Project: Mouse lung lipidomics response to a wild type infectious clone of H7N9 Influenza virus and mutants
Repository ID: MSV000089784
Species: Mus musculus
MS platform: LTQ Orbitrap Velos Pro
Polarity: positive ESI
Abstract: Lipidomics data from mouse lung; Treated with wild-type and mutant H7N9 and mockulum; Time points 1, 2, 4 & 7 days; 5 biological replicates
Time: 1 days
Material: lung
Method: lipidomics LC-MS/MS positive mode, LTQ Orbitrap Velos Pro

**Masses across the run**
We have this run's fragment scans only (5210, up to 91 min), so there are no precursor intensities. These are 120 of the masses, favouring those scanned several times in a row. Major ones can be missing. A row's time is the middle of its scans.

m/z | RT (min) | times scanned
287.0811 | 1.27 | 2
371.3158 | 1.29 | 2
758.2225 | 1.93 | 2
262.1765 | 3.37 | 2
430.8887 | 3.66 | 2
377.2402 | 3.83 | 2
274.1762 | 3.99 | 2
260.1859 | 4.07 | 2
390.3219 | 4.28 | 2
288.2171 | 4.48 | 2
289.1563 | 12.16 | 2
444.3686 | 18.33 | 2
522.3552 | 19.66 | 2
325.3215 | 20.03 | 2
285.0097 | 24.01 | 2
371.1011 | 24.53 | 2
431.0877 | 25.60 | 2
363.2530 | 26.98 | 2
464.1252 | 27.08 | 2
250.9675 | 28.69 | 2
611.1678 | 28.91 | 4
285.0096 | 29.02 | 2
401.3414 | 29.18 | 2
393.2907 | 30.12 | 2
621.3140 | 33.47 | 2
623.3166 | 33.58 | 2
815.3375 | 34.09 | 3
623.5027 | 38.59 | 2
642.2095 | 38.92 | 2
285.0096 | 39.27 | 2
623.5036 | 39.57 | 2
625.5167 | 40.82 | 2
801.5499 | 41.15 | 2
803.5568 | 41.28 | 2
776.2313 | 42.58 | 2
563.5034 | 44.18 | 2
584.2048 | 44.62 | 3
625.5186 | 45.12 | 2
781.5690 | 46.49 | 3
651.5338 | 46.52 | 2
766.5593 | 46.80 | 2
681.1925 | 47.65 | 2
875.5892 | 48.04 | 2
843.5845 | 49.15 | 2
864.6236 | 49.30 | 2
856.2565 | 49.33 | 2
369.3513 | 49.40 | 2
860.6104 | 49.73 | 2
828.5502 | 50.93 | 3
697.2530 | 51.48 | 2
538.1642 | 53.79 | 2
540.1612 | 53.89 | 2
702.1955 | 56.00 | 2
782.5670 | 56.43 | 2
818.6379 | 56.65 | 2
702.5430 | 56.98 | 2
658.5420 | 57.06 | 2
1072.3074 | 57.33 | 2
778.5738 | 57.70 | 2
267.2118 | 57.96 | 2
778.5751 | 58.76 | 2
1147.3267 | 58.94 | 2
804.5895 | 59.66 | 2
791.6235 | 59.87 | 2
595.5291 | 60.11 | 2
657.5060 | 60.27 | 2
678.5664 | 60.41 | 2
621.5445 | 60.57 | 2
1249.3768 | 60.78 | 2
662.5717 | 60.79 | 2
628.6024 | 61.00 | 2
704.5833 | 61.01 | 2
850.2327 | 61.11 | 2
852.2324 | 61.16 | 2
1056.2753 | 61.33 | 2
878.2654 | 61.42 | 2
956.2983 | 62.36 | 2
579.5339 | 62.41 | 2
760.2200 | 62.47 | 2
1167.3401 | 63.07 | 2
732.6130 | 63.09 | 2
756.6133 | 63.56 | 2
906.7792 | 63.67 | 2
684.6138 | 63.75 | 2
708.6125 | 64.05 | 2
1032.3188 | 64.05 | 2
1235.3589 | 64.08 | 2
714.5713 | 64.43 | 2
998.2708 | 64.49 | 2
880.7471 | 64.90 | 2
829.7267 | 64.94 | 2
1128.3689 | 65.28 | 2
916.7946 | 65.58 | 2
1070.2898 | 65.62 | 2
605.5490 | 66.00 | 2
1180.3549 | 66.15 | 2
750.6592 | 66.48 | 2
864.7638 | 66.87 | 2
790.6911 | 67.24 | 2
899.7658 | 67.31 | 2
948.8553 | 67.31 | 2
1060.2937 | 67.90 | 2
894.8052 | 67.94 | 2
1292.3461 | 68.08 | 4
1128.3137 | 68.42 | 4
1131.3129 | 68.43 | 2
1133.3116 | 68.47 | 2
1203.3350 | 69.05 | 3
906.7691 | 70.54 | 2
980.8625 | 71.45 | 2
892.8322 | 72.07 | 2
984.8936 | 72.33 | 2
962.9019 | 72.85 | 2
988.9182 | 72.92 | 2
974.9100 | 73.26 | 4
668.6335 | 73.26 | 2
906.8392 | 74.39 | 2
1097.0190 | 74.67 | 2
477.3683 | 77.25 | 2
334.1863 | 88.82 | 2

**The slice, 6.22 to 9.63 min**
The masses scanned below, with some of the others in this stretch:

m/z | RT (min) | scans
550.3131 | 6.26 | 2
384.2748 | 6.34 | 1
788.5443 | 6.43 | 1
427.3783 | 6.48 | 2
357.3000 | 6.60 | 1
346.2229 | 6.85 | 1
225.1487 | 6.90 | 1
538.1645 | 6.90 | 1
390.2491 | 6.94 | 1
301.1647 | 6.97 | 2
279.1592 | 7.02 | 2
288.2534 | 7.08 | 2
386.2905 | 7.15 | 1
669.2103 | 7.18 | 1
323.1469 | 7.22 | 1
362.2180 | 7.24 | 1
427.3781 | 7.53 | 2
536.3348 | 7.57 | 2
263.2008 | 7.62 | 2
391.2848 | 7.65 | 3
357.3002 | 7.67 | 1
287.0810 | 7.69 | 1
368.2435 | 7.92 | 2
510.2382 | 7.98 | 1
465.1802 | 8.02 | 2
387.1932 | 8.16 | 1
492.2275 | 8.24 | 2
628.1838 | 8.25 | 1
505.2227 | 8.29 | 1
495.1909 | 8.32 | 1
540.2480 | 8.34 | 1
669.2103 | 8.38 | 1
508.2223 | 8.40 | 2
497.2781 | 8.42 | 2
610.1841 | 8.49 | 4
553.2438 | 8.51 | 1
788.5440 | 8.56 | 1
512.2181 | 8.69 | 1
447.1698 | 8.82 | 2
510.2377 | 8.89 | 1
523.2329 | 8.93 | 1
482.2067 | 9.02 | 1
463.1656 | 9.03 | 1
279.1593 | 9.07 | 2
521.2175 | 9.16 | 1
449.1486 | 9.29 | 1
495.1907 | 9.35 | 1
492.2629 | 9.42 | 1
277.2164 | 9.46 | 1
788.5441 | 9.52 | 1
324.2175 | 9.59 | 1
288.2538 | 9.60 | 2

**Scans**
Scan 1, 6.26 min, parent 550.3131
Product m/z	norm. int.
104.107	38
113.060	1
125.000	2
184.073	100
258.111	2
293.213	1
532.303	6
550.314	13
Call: C26H49NO9P+; most likely C26H48NO9P as [M+H]+. No structure assigned. Class: Glycerophospholipids.

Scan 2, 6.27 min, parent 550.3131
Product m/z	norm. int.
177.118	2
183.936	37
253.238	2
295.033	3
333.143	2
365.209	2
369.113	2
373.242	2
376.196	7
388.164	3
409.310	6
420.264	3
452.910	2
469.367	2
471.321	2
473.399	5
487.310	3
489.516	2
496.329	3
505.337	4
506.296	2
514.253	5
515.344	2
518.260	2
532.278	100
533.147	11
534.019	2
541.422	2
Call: Best ion formula, uncertain: C26H49NO9P+. Class: Glycerophospholipids. This scan alone may not settle the call.

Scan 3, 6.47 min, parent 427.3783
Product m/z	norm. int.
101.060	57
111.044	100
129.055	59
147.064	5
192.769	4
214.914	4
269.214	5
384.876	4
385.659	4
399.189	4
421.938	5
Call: C26H51O4+; most likely C26H50O4 as [M+H]+. No structure assigned. Class: Fatty Acyls.
Structure candidates for C26H50O4 [M+H]+, most likely first: bis(8-methylnonyl) hexanedioate, CC(C)CCCCCCCOC(=O)CCCCC(=O)OCCCCCCCC(C)C (0.21); didecyl hexanedioate, CCCCCCCCCCOC(=O)CCCCC(=O)OCCCCCCCCCC (0.08); bis(5-methyl-2-propan-2-ylhexyl) hexanedioate, CC(C)CCC(COC(=O)CCCCC(=O)OCC(CCC(C)C)C(C)C)C(C)C (0.03); none of these (0.68)

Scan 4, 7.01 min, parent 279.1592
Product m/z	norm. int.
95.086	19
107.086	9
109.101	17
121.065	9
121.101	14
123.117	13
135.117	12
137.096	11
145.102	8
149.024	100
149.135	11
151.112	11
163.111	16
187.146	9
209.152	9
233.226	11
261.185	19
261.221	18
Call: C16H23O4+; most likely C16H22O4 as [M+H]+. No structure assigned. Class: Benzene and substituted derivatives.

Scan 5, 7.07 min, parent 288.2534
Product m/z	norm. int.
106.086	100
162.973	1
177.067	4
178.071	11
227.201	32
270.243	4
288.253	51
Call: Likely Lauryl diethanolamide, CCCCCCCCCCCC(=O)N(CCO)CCO or a close isomer (C16H33NO3, [M+H]+). Class: Fatty Acyls.
Structure candidates for C16H33NO3 [M+H]+, most likely first: Lauryl diethanolamide, CCCCCCCCCCCC(=O)N(CCO)CCO (0.43); none of these (0.57)

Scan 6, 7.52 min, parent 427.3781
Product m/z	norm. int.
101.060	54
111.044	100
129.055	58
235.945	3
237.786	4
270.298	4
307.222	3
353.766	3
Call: C26H51O4+; most likely C26H50O4 as [M+H]+. No structure assigned. Class: Fatty Acyls.
Structure candidates for C26H50O4 [M+H]+, most likely first: bis(8-methylnonyl) hexanedioate, CC(C)CCCCCCCOC(=O)CCCCC(=O)OCCCCCCCC(C)C (0.21); didecyl hexanedioate, CCCCCCCCCCOC(=O)CCCCC(=O)OCCCCCCCCCC (0.08); bis(5-methyl-2-propan-2-ylhexyl) hexanedioate, CC(C)CCC(COC(=O)CCCCC(=O)OCC(CCC(C)C)C(C)C)C(C)C (0.03); none of these (0.68)

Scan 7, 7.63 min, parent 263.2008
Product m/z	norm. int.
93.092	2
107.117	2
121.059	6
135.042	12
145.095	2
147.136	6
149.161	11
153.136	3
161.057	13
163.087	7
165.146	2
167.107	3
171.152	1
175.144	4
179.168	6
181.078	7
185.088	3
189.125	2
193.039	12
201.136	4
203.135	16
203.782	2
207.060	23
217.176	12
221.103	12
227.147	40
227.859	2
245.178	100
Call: Composition C17H27O2+; not identified further. This scan alone may not settle the call. Some main peaks are unassigned, so the spectrum may be mixed.

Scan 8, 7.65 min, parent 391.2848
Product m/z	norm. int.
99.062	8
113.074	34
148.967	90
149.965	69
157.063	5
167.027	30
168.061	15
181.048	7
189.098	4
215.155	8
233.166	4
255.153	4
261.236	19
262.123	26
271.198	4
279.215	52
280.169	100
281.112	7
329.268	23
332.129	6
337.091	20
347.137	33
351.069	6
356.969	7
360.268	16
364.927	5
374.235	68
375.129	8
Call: Best ion formula, uncertain: C24H39O4+. Some main peaks are unassigned, so the spectrum may be mixed.

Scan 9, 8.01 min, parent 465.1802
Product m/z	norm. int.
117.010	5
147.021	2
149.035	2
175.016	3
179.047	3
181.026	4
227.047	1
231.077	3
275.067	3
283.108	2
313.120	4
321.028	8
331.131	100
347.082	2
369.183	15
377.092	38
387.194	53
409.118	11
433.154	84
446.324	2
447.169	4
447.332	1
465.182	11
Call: Losses from the precursor: CH4O to 433.154, C4H8 to 409.118. Formula: undetermined. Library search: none.

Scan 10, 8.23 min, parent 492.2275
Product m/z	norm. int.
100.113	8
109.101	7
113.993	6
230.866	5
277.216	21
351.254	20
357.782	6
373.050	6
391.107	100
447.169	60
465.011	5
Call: Losses from the precursor: C2H7N to 447.169. By mass alone: 109.101 C8H13+, 100.113 C6H14N+. Formula: undetermined. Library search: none.

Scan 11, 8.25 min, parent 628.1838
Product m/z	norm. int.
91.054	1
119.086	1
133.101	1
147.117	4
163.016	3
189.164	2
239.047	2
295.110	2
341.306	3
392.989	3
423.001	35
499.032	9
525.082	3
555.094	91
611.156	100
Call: Losses from the precursor: NH3 to 611.156. Candidate ion formulas, none certain: C22H34N3O18+ 0.61. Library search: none.

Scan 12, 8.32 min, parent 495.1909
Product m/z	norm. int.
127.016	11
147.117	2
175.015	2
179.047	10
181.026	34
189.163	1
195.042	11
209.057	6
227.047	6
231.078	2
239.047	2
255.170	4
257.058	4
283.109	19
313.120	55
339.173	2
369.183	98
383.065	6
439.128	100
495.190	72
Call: Losses from the precursor: C4H8 to 439.128. Candidate ion formulas, none certain: C21H37O9P2+ 0.60. Top candidate: [M+H]+ of C21H36O9P2. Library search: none.

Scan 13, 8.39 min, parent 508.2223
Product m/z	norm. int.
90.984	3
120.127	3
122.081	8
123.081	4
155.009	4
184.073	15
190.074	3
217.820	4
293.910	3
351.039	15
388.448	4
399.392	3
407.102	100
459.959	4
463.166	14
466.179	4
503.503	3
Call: Losses from the precursor: C2H7N to 463.166. By mass alone: 122.081 C4H12NO3+. Candidate ion formulas, none certain: C31H30N3O4+ 0.13. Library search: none.

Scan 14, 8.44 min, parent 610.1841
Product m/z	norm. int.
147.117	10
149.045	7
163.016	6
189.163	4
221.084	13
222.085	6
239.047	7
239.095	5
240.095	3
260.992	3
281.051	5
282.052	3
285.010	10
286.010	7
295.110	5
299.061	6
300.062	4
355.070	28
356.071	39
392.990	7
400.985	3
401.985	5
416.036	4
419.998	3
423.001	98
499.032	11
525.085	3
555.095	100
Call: Likely siloxane background ion. This scan alone may not settle the call.

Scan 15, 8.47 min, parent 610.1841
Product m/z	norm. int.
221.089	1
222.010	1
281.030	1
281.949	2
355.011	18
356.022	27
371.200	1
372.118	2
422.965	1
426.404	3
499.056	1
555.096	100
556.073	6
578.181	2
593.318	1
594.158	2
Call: Likely siloxane background ion. This scan alone may not settle the call.

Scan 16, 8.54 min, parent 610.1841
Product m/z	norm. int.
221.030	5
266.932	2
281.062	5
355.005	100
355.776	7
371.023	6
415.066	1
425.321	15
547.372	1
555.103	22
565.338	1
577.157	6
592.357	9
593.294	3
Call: Likely siloxane background ion. This scan alone may not settle the call.

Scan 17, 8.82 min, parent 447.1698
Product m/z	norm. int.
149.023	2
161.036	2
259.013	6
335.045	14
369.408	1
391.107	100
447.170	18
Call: Losses from the precursor: C4H8 to 391.107. Candidate ion formulas, none certain: C29H23N2O3+ 0.41. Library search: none.

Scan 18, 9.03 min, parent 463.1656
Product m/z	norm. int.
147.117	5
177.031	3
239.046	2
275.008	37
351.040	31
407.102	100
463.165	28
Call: Losses from the precursor: C4H8 to 407.102. Candidate ion formulas, none certain: C29H23N2O4+ 0.34. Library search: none.

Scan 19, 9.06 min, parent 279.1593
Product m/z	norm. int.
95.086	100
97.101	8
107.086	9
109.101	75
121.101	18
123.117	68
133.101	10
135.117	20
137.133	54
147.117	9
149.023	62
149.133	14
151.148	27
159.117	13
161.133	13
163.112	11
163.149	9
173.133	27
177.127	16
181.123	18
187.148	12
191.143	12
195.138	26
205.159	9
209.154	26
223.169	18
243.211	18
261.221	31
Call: C16H23O4+; most likely C16H22O4 as [M+H]+. No structure assigned. Class: Benzene and substituted derivatives.

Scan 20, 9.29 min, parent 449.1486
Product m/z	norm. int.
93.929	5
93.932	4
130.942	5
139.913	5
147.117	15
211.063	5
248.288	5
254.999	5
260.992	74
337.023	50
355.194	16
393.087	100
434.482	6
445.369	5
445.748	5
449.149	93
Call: Losses from the precursor: C4H8 to 393.087. By mass alone: 147.117 C11H15+. Candidate ion formulas, none certain: C20H25N4O6S+ 0.40. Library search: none.

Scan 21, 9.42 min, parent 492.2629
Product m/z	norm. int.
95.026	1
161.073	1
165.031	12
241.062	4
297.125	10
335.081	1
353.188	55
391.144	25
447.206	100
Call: Losses from the precursor: C2H7N to 447.206. Candidate ion formulas, none certain: C23H44NO6P2+ 0.53. Top candidate: [M+H]+ of C23H43NO6P2. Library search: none.

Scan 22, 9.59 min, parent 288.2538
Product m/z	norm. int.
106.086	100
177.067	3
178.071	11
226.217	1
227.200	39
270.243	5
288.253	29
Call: Likely Lauryl diethanolamide, CCCCCCCCCCCC(=O)N(CCO)CCO or a close isomer (C16H33NO3, [M+H]+). Class: Fatty Acyls.
Structure candidates for C16H33NO3 [M+H]+, most likely first: Lauryl diethanolamide, CCCCCCCCCCCC(=O)N(CCO)CCO (0.43); none of these (0.57)

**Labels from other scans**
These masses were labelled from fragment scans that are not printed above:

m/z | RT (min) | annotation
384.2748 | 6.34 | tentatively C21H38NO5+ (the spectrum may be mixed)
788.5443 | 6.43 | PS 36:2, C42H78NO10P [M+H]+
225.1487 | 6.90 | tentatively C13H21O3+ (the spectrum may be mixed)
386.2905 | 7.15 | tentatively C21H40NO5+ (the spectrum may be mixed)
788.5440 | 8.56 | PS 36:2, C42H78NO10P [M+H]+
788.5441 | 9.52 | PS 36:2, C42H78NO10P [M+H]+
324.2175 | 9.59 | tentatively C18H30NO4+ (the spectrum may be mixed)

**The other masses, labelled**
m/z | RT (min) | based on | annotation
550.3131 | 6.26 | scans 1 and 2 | probably C26H48NO9P [M+H]+
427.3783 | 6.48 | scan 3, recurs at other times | probably C26H50O4 [M+H]+ (perhaps background, or a peak's tail)
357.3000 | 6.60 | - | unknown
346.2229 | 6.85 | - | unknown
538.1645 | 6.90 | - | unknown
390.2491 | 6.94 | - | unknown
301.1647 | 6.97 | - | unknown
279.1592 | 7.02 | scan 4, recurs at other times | probably C16H22O4 [M+H]+ (perhaps background, or a peak's tail)
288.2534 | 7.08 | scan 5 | likely Lauryl diethanolamide or an isomer, C16H33NO3 [M+H]+, usually a lab contaminant
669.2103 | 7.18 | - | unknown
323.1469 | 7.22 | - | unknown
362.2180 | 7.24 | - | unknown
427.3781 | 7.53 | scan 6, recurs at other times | probably C26H50O4 [M+H]+ (perhaps background, or a peak's tail)
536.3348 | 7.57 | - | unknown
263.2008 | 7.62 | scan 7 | probably C17H27O2+ (the spectrum may be mixed)
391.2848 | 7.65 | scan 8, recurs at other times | tentatively C24H39O4+ (the spectrum may be mixed) (perhaps background, or a peak's tail)
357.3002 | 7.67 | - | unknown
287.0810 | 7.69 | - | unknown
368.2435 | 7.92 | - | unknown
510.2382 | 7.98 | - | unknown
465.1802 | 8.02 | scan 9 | unknown
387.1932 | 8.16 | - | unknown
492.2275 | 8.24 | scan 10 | unknown
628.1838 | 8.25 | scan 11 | unknown
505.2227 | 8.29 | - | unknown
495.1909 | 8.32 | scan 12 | unknown
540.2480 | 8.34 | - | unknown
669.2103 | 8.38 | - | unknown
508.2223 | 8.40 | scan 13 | unknown
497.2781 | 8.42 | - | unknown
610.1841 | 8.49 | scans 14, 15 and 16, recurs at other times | probably a siloxane background ion (perhaps background, or a peak's tail)
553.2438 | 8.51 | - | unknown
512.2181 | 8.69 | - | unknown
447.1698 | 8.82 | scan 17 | unknown
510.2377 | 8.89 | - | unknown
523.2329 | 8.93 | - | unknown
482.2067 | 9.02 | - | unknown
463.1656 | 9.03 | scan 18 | unknown
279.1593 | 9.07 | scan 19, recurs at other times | probably C16H22O4 [M+H]+ (perhaps background, or a peak's tail)
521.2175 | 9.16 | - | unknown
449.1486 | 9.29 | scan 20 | unknown
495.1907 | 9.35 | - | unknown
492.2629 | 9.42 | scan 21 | unknown
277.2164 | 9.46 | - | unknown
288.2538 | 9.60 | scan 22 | likely Lauryl diethanolamide or an isomer, C16H33NO3 [M+H]+, usually a lab contaminant